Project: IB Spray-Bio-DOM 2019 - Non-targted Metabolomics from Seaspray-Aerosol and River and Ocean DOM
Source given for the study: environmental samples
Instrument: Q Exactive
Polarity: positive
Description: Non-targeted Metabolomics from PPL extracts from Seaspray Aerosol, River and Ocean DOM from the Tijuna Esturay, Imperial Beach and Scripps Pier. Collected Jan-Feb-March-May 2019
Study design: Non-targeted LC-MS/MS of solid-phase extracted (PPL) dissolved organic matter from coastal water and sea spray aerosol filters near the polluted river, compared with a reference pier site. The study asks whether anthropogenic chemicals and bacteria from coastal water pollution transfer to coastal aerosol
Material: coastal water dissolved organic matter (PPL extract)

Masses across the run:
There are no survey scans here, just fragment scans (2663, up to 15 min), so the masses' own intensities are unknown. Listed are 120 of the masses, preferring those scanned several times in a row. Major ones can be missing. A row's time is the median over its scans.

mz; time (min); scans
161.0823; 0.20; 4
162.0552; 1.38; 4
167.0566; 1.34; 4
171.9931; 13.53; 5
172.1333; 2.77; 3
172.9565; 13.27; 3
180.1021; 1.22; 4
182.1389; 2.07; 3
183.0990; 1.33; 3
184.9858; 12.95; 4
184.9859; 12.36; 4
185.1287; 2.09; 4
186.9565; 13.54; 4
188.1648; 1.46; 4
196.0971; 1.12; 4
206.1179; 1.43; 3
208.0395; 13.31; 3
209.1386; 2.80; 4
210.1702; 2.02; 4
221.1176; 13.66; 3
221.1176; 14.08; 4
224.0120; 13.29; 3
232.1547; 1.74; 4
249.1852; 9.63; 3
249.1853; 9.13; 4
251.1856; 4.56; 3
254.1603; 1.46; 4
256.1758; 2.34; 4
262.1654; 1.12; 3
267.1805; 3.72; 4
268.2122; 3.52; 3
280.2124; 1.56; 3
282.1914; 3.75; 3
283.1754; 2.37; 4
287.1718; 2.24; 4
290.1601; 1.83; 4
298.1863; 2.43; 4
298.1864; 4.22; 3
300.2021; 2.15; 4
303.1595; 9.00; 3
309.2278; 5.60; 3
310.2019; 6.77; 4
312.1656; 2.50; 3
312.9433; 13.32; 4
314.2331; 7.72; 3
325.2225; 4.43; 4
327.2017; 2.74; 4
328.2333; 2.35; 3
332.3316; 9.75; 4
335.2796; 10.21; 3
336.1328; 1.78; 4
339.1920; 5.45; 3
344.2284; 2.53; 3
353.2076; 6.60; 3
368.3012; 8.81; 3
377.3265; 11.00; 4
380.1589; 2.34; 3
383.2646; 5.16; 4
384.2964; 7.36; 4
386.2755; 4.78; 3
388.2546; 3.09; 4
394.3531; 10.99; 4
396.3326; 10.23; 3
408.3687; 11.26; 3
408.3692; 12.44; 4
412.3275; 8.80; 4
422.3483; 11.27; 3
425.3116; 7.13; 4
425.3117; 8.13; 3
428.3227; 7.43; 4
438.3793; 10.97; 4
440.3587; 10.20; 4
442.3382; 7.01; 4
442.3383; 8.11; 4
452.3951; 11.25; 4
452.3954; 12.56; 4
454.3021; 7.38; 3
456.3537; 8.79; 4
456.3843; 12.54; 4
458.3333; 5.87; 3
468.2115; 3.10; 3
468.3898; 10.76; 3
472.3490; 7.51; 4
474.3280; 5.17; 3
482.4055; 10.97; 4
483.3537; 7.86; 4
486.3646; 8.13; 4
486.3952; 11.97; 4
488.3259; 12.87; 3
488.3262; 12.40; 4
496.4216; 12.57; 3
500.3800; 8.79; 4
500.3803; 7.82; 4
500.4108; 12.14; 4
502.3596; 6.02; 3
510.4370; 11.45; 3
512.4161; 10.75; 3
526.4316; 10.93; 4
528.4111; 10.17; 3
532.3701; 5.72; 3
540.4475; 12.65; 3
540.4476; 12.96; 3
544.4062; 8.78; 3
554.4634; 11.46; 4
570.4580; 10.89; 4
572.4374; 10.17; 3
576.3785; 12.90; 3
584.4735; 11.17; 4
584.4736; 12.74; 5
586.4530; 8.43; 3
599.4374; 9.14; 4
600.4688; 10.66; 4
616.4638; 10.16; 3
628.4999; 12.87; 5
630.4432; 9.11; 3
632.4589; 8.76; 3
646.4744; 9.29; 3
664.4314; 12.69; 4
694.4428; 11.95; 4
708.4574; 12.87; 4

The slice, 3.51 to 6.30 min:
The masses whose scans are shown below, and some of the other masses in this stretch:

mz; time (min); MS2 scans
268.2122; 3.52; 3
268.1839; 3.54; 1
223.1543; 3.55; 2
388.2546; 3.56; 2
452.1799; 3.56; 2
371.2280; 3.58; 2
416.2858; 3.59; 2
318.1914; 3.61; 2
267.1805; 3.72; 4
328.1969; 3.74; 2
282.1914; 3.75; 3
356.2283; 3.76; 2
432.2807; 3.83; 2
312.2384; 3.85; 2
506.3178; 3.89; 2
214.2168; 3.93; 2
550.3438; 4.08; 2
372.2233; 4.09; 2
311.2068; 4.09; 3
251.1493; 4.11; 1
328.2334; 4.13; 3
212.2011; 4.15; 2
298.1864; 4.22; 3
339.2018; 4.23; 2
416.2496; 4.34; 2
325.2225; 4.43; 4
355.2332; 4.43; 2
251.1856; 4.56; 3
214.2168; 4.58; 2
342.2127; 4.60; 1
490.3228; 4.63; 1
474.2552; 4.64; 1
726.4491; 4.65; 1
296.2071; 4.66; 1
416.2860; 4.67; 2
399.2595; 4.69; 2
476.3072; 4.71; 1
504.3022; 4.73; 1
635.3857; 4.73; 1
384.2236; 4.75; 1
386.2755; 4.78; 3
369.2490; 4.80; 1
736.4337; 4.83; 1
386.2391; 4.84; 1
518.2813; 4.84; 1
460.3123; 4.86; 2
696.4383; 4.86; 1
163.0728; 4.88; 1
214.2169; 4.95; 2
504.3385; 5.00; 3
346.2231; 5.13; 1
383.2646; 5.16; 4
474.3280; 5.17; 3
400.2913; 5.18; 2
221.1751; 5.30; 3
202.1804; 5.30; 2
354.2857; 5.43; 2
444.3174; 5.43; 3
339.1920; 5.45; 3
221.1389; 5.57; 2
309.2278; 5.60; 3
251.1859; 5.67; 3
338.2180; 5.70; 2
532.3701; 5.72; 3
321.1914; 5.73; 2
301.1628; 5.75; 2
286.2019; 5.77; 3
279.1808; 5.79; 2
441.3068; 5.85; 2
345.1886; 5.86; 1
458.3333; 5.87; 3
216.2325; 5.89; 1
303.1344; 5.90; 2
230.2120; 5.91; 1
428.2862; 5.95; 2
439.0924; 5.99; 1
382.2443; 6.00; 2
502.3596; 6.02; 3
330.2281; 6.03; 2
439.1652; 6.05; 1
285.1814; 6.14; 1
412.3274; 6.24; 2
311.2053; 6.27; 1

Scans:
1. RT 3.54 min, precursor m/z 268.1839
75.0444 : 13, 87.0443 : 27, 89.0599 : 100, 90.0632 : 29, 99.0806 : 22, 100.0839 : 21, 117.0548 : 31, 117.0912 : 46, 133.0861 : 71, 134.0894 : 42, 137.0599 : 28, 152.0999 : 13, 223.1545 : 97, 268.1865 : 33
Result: Likely formula C12H26O6 ([M+H]+, ion C12H27O6+). The selected precursor is its M+1 isotope peak.

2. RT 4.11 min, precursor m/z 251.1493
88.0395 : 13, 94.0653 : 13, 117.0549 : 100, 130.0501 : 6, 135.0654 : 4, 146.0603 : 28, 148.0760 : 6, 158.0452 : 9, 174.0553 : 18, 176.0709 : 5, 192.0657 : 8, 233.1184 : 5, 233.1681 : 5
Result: Likely formula C11H22O6 ([M+H]+, ion C11H23O6+). A better scan would help confirm this.
Fragment ions:
117.0549 C5H9O3+
135.0654 C5H11O4+

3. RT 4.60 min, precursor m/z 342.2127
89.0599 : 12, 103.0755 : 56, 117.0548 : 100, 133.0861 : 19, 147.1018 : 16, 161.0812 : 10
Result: Tentatively COCCOCCOCCOCCOCCOCC(=O)OC (C14H28O8, [M+NH4]+). Class: Carboxylic acids and derivatives.
Possible structures for C14H28O8 [M+NH4]+ (probability):
COCCOCCOCCOCCOCCOCC(=O)OC, p=62%
other, p=38%
Fragment ions:
89.0599 C4H9O2+
103.0755 C5H11O2+
117.0548 C5H9O3+
147.1018 C7H15O3+
161.0812 C7H13O4+

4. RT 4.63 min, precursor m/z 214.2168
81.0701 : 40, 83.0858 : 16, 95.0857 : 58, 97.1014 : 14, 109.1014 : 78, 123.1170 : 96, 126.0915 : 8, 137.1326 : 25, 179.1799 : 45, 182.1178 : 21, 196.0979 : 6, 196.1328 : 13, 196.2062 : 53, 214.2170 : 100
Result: The ion is C13H28NO+.
Fragment ions:
81.0701 C6H9+
83.0858 C6H11+
95.0857 C7H11+
97.1014 C7H13+
109.1014 C8H13+
137.1326 C10H17+
179.1799 C13H23+ (loss of H2O + NH3)
196.2062 C13H26N+ (loss of H2O)
214.2170 C13H28NO+ precursor

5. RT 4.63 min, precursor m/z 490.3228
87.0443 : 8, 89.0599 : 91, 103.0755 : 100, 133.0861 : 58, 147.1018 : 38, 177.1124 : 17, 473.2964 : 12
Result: Likely COCCOCCOCCOCCOCCOCCOCCOCCOCCOCCO (C21H44O11, [M+NH4]+).
Possible structures for C21H44O11 [M+NH4]+ (probability):
COCCOCCOCCOCCOCCOCCOCCOCCOCCOCCO, p=75%
other, p=25%
Fragment ions:
87.0443 C4H7O2+
89.0599 C4H9O2+
103.0755 C5H11O2+ (*CCOCCOC)
147.1018 C7H15O3+ (*CCOCCOCCOC)
177.1124 C8H17O4+
473.2964 C21H45O11+ (loss of NH3)

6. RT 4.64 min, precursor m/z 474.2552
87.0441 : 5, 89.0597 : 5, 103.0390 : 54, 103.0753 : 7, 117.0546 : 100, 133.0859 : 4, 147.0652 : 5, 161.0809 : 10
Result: Likely COC(=O)COCCOCCOCCOCCOCCOCCOCCOCC(=O)O (C19H36O12, [M+NH4]+).
Possible structures for C19H36O12 [M+NH4]+ (probability):
COC(=O)COCCOCCOCCOCCOCCOCCOCCOCC(=O)O, p=72%
other, p=28%
Fragment ions:
87.0441 C4H7O2+
89.0597 C4H9O2+
103.0390 C4H7O3+
103.0753 C5H11O2+
117.0546 C5H9O3+ (*CCOCC(=O)OC)
147.0652 C6H11O4+
161.0809 C7H13O4+ (*CCOCCOCC(=O)OC)

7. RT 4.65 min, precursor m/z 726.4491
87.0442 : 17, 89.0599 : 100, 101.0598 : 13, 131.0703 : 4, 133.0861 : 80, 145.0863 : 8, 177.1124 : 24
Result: Likely formula C31H64O17 ([M+NH4]+, ion C31H68NO17+).
Possible structures for C31H64O17 [M+NH4]+ (probability):
OCCOCCOCCOCCOCCOCCOCCOCC(O)COCCOCCOCCOCCOCCOCCOCCO (in silico), p=7%
OCCOCCOCCOCCOCCOCCOCCOCCOCC(O)COCCOCCOCCOCCOCCOCCO (in silico), p=3%
other, p=90%
Fragment ions:
87.0442 C4H7O2+
89.0599 C4H9O2+
101.0598 C5H9O2+
131.0703 C6H11O3+
145.0863 C7H13O3+
177.1124 C8H17O4+

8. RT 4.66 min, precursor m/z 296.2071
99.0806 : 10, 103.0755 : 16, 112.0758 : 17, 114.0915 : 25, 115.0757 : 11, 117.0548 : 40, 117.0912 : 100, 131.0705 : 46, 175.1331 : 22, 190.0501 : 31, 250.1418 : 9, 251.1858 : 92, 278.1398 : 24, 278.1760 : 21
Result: Best ion formula, uncertain: C13H30NO6+.
Fragment ions:
99.0806 C6H11O+
103.0755 C5H11O2+
115.0757 C6H11O2+
117.0548 C5H9O3+
117.0912 C6H13O2+
131.0705 C6H11O3+
175.1331 C9H19O3+
251.1858 C12H27O5+ (loss of CH3NO)

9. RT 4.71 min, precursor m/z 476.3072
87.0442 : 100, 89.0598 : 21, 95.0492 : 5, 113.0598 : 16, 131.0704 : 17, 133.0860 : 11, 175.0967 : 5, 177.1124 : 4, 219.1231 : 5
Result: Likely decaethylene glycol, OCCOCCOCCOCCOCCOCCOCCOCCOCCOCCO (C20H42O11, [M+NH4]+).
Possible structures for C20H42O11 [M+NH4]+ (probability):
decaethylene glycol, OCCOCCOCCOCCOCCOCCOCCOCCOCCOCCO, p=73%
COC(COCCOCCOCCOCCOCCOCCOCCOCCO)OC, p=3%
other, p=24%
Fragment ions:
87.0442 C4H7O2+
89.0598 C4H9O2+ (*CCOCCO)
95.0492 C6H7O+
113.0598 C6H9O2+
131.0704 C6H11O3+
175.0967 C8H15O4+
177.1124 C8H17O4+ (*CCOCCOCCOCCO)
219.1231 C10H19O5+

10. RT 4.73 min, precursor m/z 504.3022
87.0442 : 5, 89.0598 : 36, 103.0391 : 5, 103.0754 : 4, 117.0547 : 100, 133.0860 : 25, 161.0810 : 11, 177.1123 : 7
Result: Likely COC(=O)COCCOCCOCCOCCOCCOCCOCCOCCOCCO (C21H42O12, [M+NH4]+). Class: Carboxylic acids and derivatives.
Possible structures for C21H42O12 [M+NH4]+ (probability):
COC(=O)COCCOCCOCCOCCOCCOCCOCCOCCOCCO, p=78%
other, p=22%
Fragment ions:
87.0442 C4H7O2+
89.0598 C4H9O2+ (*CCOCCO)
103.0391 C4H7O3+
103.0754 C5H11O2+
117.0547 C5H9O3+
161.0810 C7H13O4+
177.1123 C8H17O4+ (*CCOCCOCCOCCO)

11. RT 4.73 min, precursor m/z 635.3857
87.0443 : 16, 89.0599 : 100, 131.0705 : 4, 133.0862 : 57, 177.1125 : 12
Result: Likely HO-PEG14-OH, OCCOCCOCCOCCOCCOCCOCCOCCOCCOCCOCCOCCOCCOCCO (C28H58O15, [M+H]+).
Possible structures for C28H58O15 [M+H]+ (probability):
HO-PEG14-OH, OCCOCCOCCOCCOCCOCCOCCOCCOCCOCCOCCOCCOCCOCCO, p=83%
other, p=17%
Fragment ions:
87.0443 C4H7O2+
89.0599 C4H9O2+ (*CCOCCO)
131.0705 C6H11O3+
177.1125 C8H17O4+ (*CCOCCOCCOCCO)

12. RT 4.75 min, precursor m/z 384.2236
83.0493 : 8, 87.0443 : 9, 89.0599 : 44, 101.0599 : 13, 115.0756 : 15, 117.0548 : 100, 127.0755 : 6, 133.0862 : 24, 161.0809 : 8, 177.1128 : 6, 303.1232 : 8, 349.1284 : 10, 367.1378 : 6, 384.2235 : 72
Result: Best ion formula, uncertain: C16H34NO9+.
Fragment ions:
83.0493 C5H7O+
87.0443 C4H7O2+
89.0599 C4H9O2+
101.0599 C5H9O2+
115.0756 C6H11O2+
117.0548 C5H9O3+
127.0755 C7H11O2+
161.0809 C7H13O4+
177.1128 C8H17O4+
384.2235 C16H34NO9+ precursor

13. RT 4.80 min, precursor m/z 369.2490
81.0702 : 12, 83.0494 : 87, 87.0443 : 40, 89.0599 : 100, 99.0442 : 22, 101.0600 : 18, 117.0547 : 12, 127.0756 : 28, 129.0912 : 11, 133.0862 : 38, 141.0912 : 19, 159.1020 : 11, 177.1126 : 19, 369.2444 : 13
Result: Best ion formula, uncertain: C17H37O8+. This ion alone may not settle the call.
Fragment ions:
81.0702 C6H9+
83.0494 C5H7O+
87.0443 C4H7O2+
89.0599 C4H9O2+
99.0442 C5H7O2+
101.0600 C5H9O2+
117.0547 C5H9O3+
127.0756 C7H11O2+
129.0912 C7H13O2+
141.0912 C8H13O2+
159.1020 C8H15O3+
177.1126 C8H17O4+

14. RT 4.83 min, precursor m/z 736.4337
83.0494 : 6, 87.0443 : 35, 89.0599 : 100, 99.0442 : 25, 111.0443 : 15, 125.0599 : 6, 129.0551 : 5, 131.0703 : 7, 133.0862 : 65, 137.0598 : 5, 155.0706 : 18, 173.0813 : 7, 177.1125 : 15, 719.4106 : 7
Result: Likely formula C32H62O17 ([M+NH4]+, ion C32H66NO17+).
Possible structures for C32H62O17 [M+NH4]+ (probability):
OCCOCCOCCOCCOCCOCCOCCOC1COC2C(OCCOCCOCCOCCOCCOCCO)COC12 (in silico), p=12%
other, p=88%
Fragment ions:
83.0494 C5H7O+
87.0443 C4H7O2+
89.0599 C4H9O2+
99.0442 C5H7O2+
111.0443 C6H7O2+
125.0599 C7H9O2+
129.0551 C6H9O3+
131.0703 C6H11O3+
137.0598 C8H9O2+
155.0706 C8H11O3+
173.0813 C8H13O4+
177.1125 C8H17O4+

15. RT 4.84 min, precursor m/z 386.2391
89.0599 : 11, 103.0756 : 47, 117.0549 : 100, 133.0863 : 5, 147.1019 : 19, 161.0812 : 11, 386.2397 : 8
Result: Tentatively COCCOCCOCCOCCOCCOCCOCC(=O)OC (C16H32O9, [M+NH4]+).
Possible structures for C16H32O9 [M+NH4]+ (probability):
COCCOCCOCCOCCOCCOCCOCC(=O)OC, p=68%
COCCOCCOCCOCCOCCOCCOCCC(=O)O, p=3%
other, p=29%
Fragment ions:
89.0599 C4H9O2+
103.0756 C5H11O2+
117.0549 C5H9O3+
147.1019 C7H15O3+
161.0812 C7H13O4+
386.2397 C16H36NO9+ precursor

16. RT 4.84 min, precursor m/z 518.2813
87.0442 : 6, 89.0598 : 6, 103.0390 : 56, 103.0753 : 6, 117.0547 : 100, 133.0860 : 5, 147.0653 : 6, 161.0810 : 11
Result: Tentatively COC(=O)COCCOCCOCCOCCOCCOCCOCCOCCOCC(=O)O (C21H40O13, [M+NH4]+). Class: Carboxylic acids and derivatives.
Possible structures for C21H40O13 [M+NH4]+ (probability):
COC(=O)COCCOCCOCCOCCOCCOCCOCCOCCOCC(=O)O, p=67%
other, p=33%
Fragment ions:
87.0442 C4H7O2+
89.0598 C4H9O2+
103.0390 C4H7O3+
103.0753 C5H11O2+
117.0547 C5H9O3+
147.0653 C6H11O4+
161.0810 C7H13O4+

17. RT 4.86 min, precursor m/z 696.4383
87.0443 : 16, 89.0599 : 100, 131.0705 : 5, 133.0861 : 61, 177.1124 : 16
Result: Likely HO-PEG15-OH, OCCOCCOCCOCCOCCOCCOCCOCCOCCOCCOCCOCCOCCOCCOCCO (C30H62O16, [M+NH4]+).
Possible structures for C30H62O16 [M+NH4]+ (probability):
HO-PEG15-OH, OCCOCCOCCOCCOCCOCCOCCOCCOCCOCCOCCOCCOCCOCCOCCO, p=89%
other, p=11%
Fragment ions:
87.0443 C4H7O2+
89.0599 C4H9O2+ (*CCOCCO)
131.0705 C6H11O3+
177.1124 C8H17O4+ (*CCOCCOCCOCCO)

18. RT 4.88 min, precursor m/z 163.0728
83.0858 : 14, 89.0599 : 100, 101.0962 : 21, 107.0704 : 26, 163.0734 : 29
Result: Fragments with one fitting formula: 107.0704 C4H11O3+, 89.0599 C4H9O2+, 83.0858 C6H11+. Often a marker: 89.0599 (polyethylene glycol unit); isomers are possible. No confident formula. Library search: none.

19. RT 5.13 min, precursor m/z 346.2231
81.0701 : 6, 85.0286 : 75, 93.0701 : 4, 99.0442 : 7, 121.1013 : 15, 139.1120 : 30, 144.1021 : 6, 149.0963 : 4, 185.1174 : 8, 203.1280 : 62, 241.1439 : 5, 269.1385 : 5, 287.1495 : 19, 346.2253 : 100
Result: CAR 10:1;O2, C17H31NO6, [M+H]+; acylcarnitine by its class-specific fragments.
Fragment ions:
81.0701 C6H9+
85.0286 C4H5O2+
93.0701 C7H9+
99.0442 C5H7O2+
121.1013 C9H13+
139.1120 C9H15O+
144.1021 C7H14NO2+
149.0963 C10H13O+
185.1174 C10H17O3+
203.1280 C10H19O4+
241.1439 C13H21O4+
269.1385 C14H21O5+
287.1495 C14H23O6+ (loss of C3H9N)
346.2253 C17H32NO6+ precursor

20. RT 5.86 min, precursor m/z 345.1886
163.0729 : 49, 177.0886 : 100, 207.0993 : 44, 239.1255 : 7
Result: Likely formula C15H30O7 ([M+Na]+, ion C15H30NaO7+). This ion alone may not settle the call.
Fragment ions:
239.1255 C11H20NaO4+

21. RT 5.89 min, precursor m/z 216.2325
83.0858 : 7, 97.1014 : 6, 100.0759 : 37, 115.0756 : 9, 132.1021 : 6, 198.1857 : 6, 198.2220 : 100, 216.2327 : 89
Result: A weak lead: SPB 13:0;O, C13H29NO, [M+H]+.
Fragment ions:
83.0858 C6H11+
97.1014 C7H13+
198.2220 C13H28N+ (loss of H2O)
216.2327 C13H30NO+ precursor

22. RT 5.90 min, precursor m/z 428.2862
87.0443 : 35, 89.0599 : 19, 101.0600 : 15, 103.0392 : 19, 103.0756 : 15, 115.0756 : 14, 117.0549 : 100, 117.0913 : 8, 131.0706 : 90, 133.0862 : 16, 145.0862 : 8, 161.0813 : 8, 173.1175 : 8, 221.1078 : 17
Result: Likely formula C19H38O9 ([M+NH4]+, ion C19H42NO9+). Class: Carboxylic acids and derivatives.
Fragment ions:
87.0443 C4H7O2+
89.0599 C4H9O2+
101.0600 C5H9O2+
103.0392 C4H7O3+
103.0756 C5H11O2+
115.0756 C6H11O2+
117.0549 C5H9O3+
117.0913 C6H13O2+
131.0706 C6H11O3+
145.0862 C7H13O3+
161.0813 C7H13O4+
173.1175 C9H17O3+

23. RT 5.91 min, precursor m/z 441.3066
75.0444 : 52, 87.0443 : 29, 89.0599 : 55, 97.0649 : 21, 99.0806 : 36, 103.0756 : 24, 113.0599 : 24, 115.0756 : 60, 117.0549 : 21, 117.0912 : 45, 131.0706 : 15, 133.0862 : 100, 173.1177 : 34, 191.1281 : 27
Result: Likely formula C21H44O9 ([M+H]+, ion C21H45O9+).
Fragment ions:
75.0444 C3H7O2+
87.0443 C4H7O2+
89.0599 C4H9O2+
97.0649 C6H9O+
99.0806 C6H11O+
103.0756 C5H11O2+
113.0599 C6H9O2+
115.0756 C6H11O2+
117.0549 C5H9O3+
117.0912 C6H13O2+
131.0706 C6H11O3+
173.1177 C9H17O3+
191.1281 C9H19O4+

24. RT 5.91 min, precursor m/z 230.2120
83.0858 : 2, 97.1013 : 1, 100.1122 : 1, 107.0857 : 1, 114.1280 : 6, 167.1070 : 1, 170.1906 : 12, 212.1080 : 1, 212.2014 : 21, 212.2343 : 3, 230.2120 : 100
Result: Likely formula C13H27NO2 ([M+H]+, ion C13H28NO2+).
Possible structures for C13H27NO2 [M+H]+ (probability):
CC(=O)NCCCCCCCCCC(C)O (in silico), p=8%
CC(=O)NCCCCCCCCCCCO (in silico), p=4%
CC(=O)NCCCCCCCCC(C)(C)O (in silico), p=4%
other, p=84%
Fragment ions:
83.0858 C6H11+
97.1013 C7H13+
100.1122 C6H14N+
107.0857 C8H11+
114.1280 C7H16N+
170.1906 C11H24N+ (loss of C2H4O2)
212.2014 C13H26NO+ (loss of H2O)
230.2120 C13H28NO2+ precursor

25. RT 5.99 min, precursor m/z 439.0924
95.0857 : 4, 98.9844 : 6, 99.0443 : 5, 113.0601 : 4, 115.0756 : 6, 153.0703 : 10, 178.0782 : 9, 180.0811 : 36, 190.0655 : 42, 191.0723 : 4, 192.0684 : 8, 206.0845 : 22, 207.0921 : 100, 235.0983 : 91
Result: Fragments with one fitting formula: 153.0703 C12H9+, 115.0756 C6H11O2+, 99.0443 C5H7O2+. No confident formula. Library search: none.

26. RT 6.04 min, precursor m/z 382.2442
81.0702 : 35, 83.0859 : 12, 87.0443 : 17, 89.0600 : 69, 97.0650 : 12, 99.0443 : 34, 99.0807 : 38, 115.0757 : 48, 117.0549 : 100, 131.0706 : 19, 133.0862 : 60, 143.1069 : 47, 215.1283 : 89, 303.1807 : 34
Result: Best ion formula, uncertain: C17H36NO8+.
Fragment ions:
81.0702 C6H9+
83.0859 C6H11+
87.0443 C4H7O2+
89.0600 C4H9O2+
97.0650 C6H9O+
99.0443 C5H7O2+
99.0807 C6H11O+
115.0757 C6H11O2+
117.0549 C5H9O3+
131.0706 C6H11O3+
143.1069 C8H15O2+
303.1807 C15H27O6+

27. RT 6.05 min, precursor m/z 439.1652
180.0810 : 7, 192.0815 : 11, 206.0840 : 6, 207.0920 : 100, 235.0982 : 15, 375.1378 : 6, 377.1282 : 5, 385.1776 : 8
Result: [M+H]+ of C22H23ClN6O2; a weak lead is CC(O)CCc1nc(Cl)c(CO)n1Cc1ccc(-c2ccccc2-c2nn[nH]n2)cc1 or something close to it.
Possible structures for C22H23ClN6O2 [M+H]+ (probability):
CC(O)CCc1nc(Cl)c(CO)n1Cc1ccc(-c2ccccc2-c2nn[nH]n2)cc1, p=32%
CCCC(O)c1nc(Cl)c(CO)n1Cc1ccc(-c2ccccc2-c2nn[nH]n2)cc1, p=6%
other, p=62%
Fragment ions:
180.0810 C13H10N+
192.0815 C14H10N+
207.0920 C14H11N2+
235.0982 C14H11N4+
377.1282 C20H18ClN6+ (loss of C2H6O2)
385.1776 C22H21N6O+

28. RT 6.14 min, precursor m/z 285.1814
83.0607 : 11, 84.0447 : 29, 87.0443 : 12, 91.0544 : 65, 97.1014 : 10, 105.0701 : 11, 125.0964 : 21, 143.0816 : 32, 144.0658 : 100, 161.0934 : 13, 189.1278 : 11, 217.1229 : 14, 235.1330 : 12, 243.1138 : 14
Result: Likely formula C14H24N2O4 ([M+H]+, ion C14H25N2O4+). A better scan would help confirm this.
Possible structures (probability):
CCCCCC=CC(=O)NC(CCC(N)=O)C(=O)OC as [M+H]+ (in silico), p=12%
CCCCCC(O)CC(=O)NC(CCC(N)=O)C(=O)OC as [M+H-H2O]+ (in silico), p=4%
other, p=84%
Fragment ions:
83.0607 C4H7N2+
84.0447 C4H6NO+
87.0443 C4H7O2+
91.0544 C7H7+
97.1014 C7H13+
105.0701 C8H9+
125.0964 C8H13O+
143.0816 C6H11N2O2+
144.0658 C6H10NO3+
189.1278 C13H17O+

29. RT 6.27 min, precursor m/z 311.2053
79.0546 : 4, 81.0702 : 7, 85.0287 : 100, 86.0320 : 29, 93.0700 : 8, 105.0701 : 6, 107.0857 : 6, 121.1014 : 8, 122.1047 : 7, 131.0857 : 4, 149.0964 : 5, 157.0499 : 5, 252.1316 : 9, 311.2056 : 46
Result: Fragments with one fitting formula: 149.0964 C10H13O+, 121.1014 C9H13+, 107.0857 C8H11+, 105.0701 C8H9+, 93.0700 C7H9+, 85.0287 C4H5O2+, 81.0702 C6H9+. No confident formula. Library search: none.

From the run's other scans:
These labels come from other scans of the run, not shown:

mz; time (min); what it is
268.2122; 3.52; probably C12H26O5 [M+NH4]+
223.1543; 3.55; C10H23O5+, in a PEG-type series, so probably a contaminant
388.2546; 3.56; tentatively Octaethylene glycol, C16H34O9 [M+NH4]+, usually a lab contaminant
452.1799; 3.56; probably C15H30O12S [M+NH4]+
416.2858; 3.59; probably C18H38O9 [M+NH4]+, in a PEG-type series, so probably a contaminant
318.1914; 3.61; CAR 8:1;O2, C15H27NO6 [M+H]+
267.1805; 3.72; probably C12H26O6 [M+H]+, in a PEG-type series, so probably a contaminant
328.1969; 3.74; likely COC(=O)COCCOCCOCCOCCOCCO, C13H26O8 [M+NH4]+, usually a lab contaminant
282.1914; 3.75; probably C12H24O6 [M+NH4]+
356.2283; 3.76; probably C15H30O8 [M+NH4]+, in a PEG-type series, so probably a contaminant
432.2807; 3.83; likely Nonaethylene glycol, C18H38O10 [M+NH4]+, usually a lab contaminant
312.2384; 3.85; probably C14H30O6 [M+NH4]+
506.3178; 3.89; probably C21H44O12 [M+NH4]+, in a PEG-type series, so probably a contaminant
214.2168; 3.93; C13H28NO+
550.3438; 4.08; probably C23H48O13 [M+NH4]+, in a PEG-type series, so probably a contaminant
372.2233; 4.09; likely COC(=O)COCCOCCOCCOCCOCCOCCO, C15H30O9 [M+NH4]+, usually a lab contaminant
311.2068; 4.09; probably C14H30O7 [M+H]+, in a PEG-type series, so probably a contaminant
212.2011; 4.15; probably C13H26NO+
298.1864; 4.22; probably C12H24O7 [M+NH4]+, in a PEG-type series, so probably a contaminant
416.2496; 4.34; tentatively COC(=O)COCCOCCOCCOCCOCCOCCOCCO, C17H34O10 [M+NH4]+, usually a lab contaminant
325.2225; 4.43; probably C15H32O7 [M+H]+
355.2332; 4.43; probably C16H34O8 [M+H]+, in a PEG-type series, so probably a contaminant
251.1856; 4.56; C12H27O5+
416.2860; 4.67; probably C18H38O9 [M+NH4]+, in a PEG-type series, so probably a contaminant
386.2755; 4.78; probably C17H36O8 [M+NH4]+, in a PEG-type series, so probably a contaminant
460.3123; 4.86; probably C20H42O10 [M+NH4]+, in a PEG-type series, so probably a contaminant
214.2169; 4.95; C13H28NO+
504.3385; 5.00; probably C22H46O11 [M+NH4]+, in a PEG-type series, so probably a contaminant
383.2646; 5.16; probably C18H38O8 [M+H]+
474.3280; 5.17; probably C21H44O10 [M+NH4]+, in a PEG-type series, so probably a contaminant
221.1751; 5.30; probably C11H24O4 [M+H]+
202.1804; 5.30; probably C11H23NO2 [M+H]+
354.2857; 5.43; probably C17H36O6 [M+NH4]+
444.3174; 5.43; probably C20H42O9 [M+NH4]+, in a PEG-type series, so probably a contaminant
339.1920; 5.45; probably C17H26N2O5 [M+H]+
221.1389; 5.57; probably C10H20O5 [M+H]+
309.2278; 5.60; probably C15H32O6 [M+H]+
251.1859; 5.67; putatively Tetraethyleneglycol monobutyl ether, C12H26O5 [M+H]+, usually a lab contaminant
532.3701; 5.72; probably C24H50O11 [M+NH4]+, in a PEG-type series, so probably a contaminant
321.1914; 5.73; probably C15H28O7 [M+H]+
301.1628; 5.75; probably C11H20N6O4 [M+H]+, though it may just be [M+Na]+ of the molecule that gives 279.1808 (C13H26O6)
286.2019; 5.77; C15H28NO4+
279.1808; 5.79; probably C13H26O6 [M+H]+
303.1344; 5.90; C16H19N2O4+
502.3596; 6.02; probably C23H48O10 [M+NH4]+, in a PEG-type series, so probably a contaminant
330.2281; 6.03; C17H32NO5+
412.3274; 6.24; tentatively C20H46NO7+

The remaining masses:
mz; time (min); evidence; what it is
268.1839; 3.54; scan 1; perhaps an isotope peak of C12H27O6+
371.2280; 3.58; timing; probably [M+H]+ of the molecule that gives 388.2546 (tentatively Octaethylene glycol), usually a lab contaminant
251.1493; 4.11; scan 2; probably C11H22O6 [M+H]+
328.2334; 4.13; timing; probably [M+NH4]+ of the molecule that gives 311.2068 (C14H30O7), in a PEG-type series, so probably a contaminant
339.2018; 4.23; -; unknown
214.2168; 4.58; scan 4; C13H28NO+
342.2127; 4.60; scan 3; tentatively COCCOCCOCCOCCOCCOCC(=O)OC, C14H28O8 [M+NH4]+, usually a lab contaminant
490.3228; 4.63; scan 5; likely COCCOCCOCCOCCOCCOCCOCCOCCOCCOCCO, C21H44O11 [M+NH4]+, usually a lab contaminant
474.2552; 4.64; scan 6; likely COC(=O)COCCOCCOCCOCCOCCOCCOCCOCC(=O)O, C19H36O12 [M+NH4]+, usually a lab contaminant
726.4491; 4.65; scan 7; probably C31H64O17 [M+NH4]+, in a PEG-type series, so probably a contaminant
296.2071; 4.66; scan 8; tentatively C13H30NO6+
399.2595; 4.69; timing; probably [M+H]+ of the molecule that gives 416.2860 (C18H38O9), in a PEG-type series, so probably a contaminant
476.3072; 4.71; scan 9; likely decaethylene glycol, C20H42O11 [M+NH4]+, usually a lab contaminant
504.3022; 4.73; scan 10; likely COC(=O)COCCOCCOCCOCCOCCOCCOCCOCCOCCO, C21H42O12 [M+NH4]+, usually a lab contaminant
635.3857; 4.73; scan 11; likely HO-PEG14-OH, C28H58O15 [M+H]+, usually a lab contaminant
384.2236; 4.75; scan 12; tentatively C16H34NO9+
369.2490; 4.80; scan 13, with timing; probably [M+H]+ of the molecule that gives 386.2755 (C17H36O8), in a PEG-type series, so probably a contaminant
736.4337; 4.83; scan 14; probably C32H62O17 [M+NH4]+, in a PEG-type series, so probably a contaminant
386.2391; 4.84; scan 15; tentatively COCCOCCOCCOCCOCCOCCOCC(=O)OC, C16H32O9 [M+NH4]+, usually a lab contaminant
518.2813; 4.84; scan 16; tentatively COC(=O)COCCOCCOCCOCCOCCOCCOCCOCCOCC(=O)O, C21H40O13 [M+NH4]+, usually a lab contaminant
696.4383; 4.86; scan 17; likely HO-PEG15-OH, C30H62O16 [M+NH4]+, usually a lab contaminant
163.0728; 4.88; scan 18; unknown
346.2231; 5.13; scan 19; CAR 10:1;O2, C17H31NO6 [M+H]+
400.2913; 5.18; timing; probably [M+NH4]+ of the molecule that gives 383.2646 (C18H38O8)
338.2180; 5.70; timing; probably [M+NH4]+ of the molecule that gives 321.1914 (C15H28O7)
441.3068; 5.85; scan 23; probably C21H44O9 [M+H]+
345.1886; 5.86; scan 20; probably C15H30O7 [M+Na]+
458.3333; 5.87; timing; probably [M+NH4]+ of the molecule that gives 441.3068 (C21H44O9)
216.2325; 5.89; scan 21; tentatively SPB 13:0;O, C13H29NO [M+H]+
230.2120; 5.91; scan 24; probably C13H27NO2 [M+H]+
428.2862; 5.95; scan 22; probably C19H38O9 [M+NH4]+
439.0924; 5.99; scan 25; unknown
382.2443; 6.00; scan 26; tentatively C17H36NO8+
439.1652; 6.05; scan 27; tentatively CC(O)CCc1nc(Cl)c(CO)n1Cc1ccc(-c2ccccc2-c2nn[nH]n2)cc1 or an isomer, C22H23ClN6O2 [M+H]+
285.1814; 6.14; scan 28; probably C14H24N2O4 [M+H]+
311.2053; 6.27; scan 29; unknown

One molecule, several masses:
- At 3.56 min, 2 masses probably come from one molecule, tentatively Octaethylene glycol (C16H34O9), usually a lab contaminant: 388.2546 [M+NH4]+ and 371.2280 [M+H]+.
- At 4.09 min, 2 masses probably come from one molecule, C14H30O7, in a PEG-type series, so probably a contaminant: 311.2068 [M+H]+ and 328.2334 [M+NH4]+.
- At 4.67 min, 2 masses probably come from one molecule, C18H38O9, in a PEG-type series, so probably a contaminant: 416.2860 [M+NH4]+ and 399.2595 [M+H]+.
- At 4.78 min, 2 masses probably come from one molecule, C17H36O8, in a PEG-type series, so probably a contaminant: 386.2755 [M+NH4]+ and 369.2490 [M+H]+.
- At 5.16 min, 2 masses probably come from one molecule, C18H38O8: 383.2646 [M+H]+ and 400.2913 [M+NH4]+.
- At 5.73 min, 2 masses probably come from one molecule, C15H28O7: 321.1914 [M+H]+ and 338.2180 [M+NH4]+.
- At 5.85 min, 2 masses probably come from one molecule, C21H44O9: 441.3068 [M+H]+ and 458.3333 [M+NH4]+.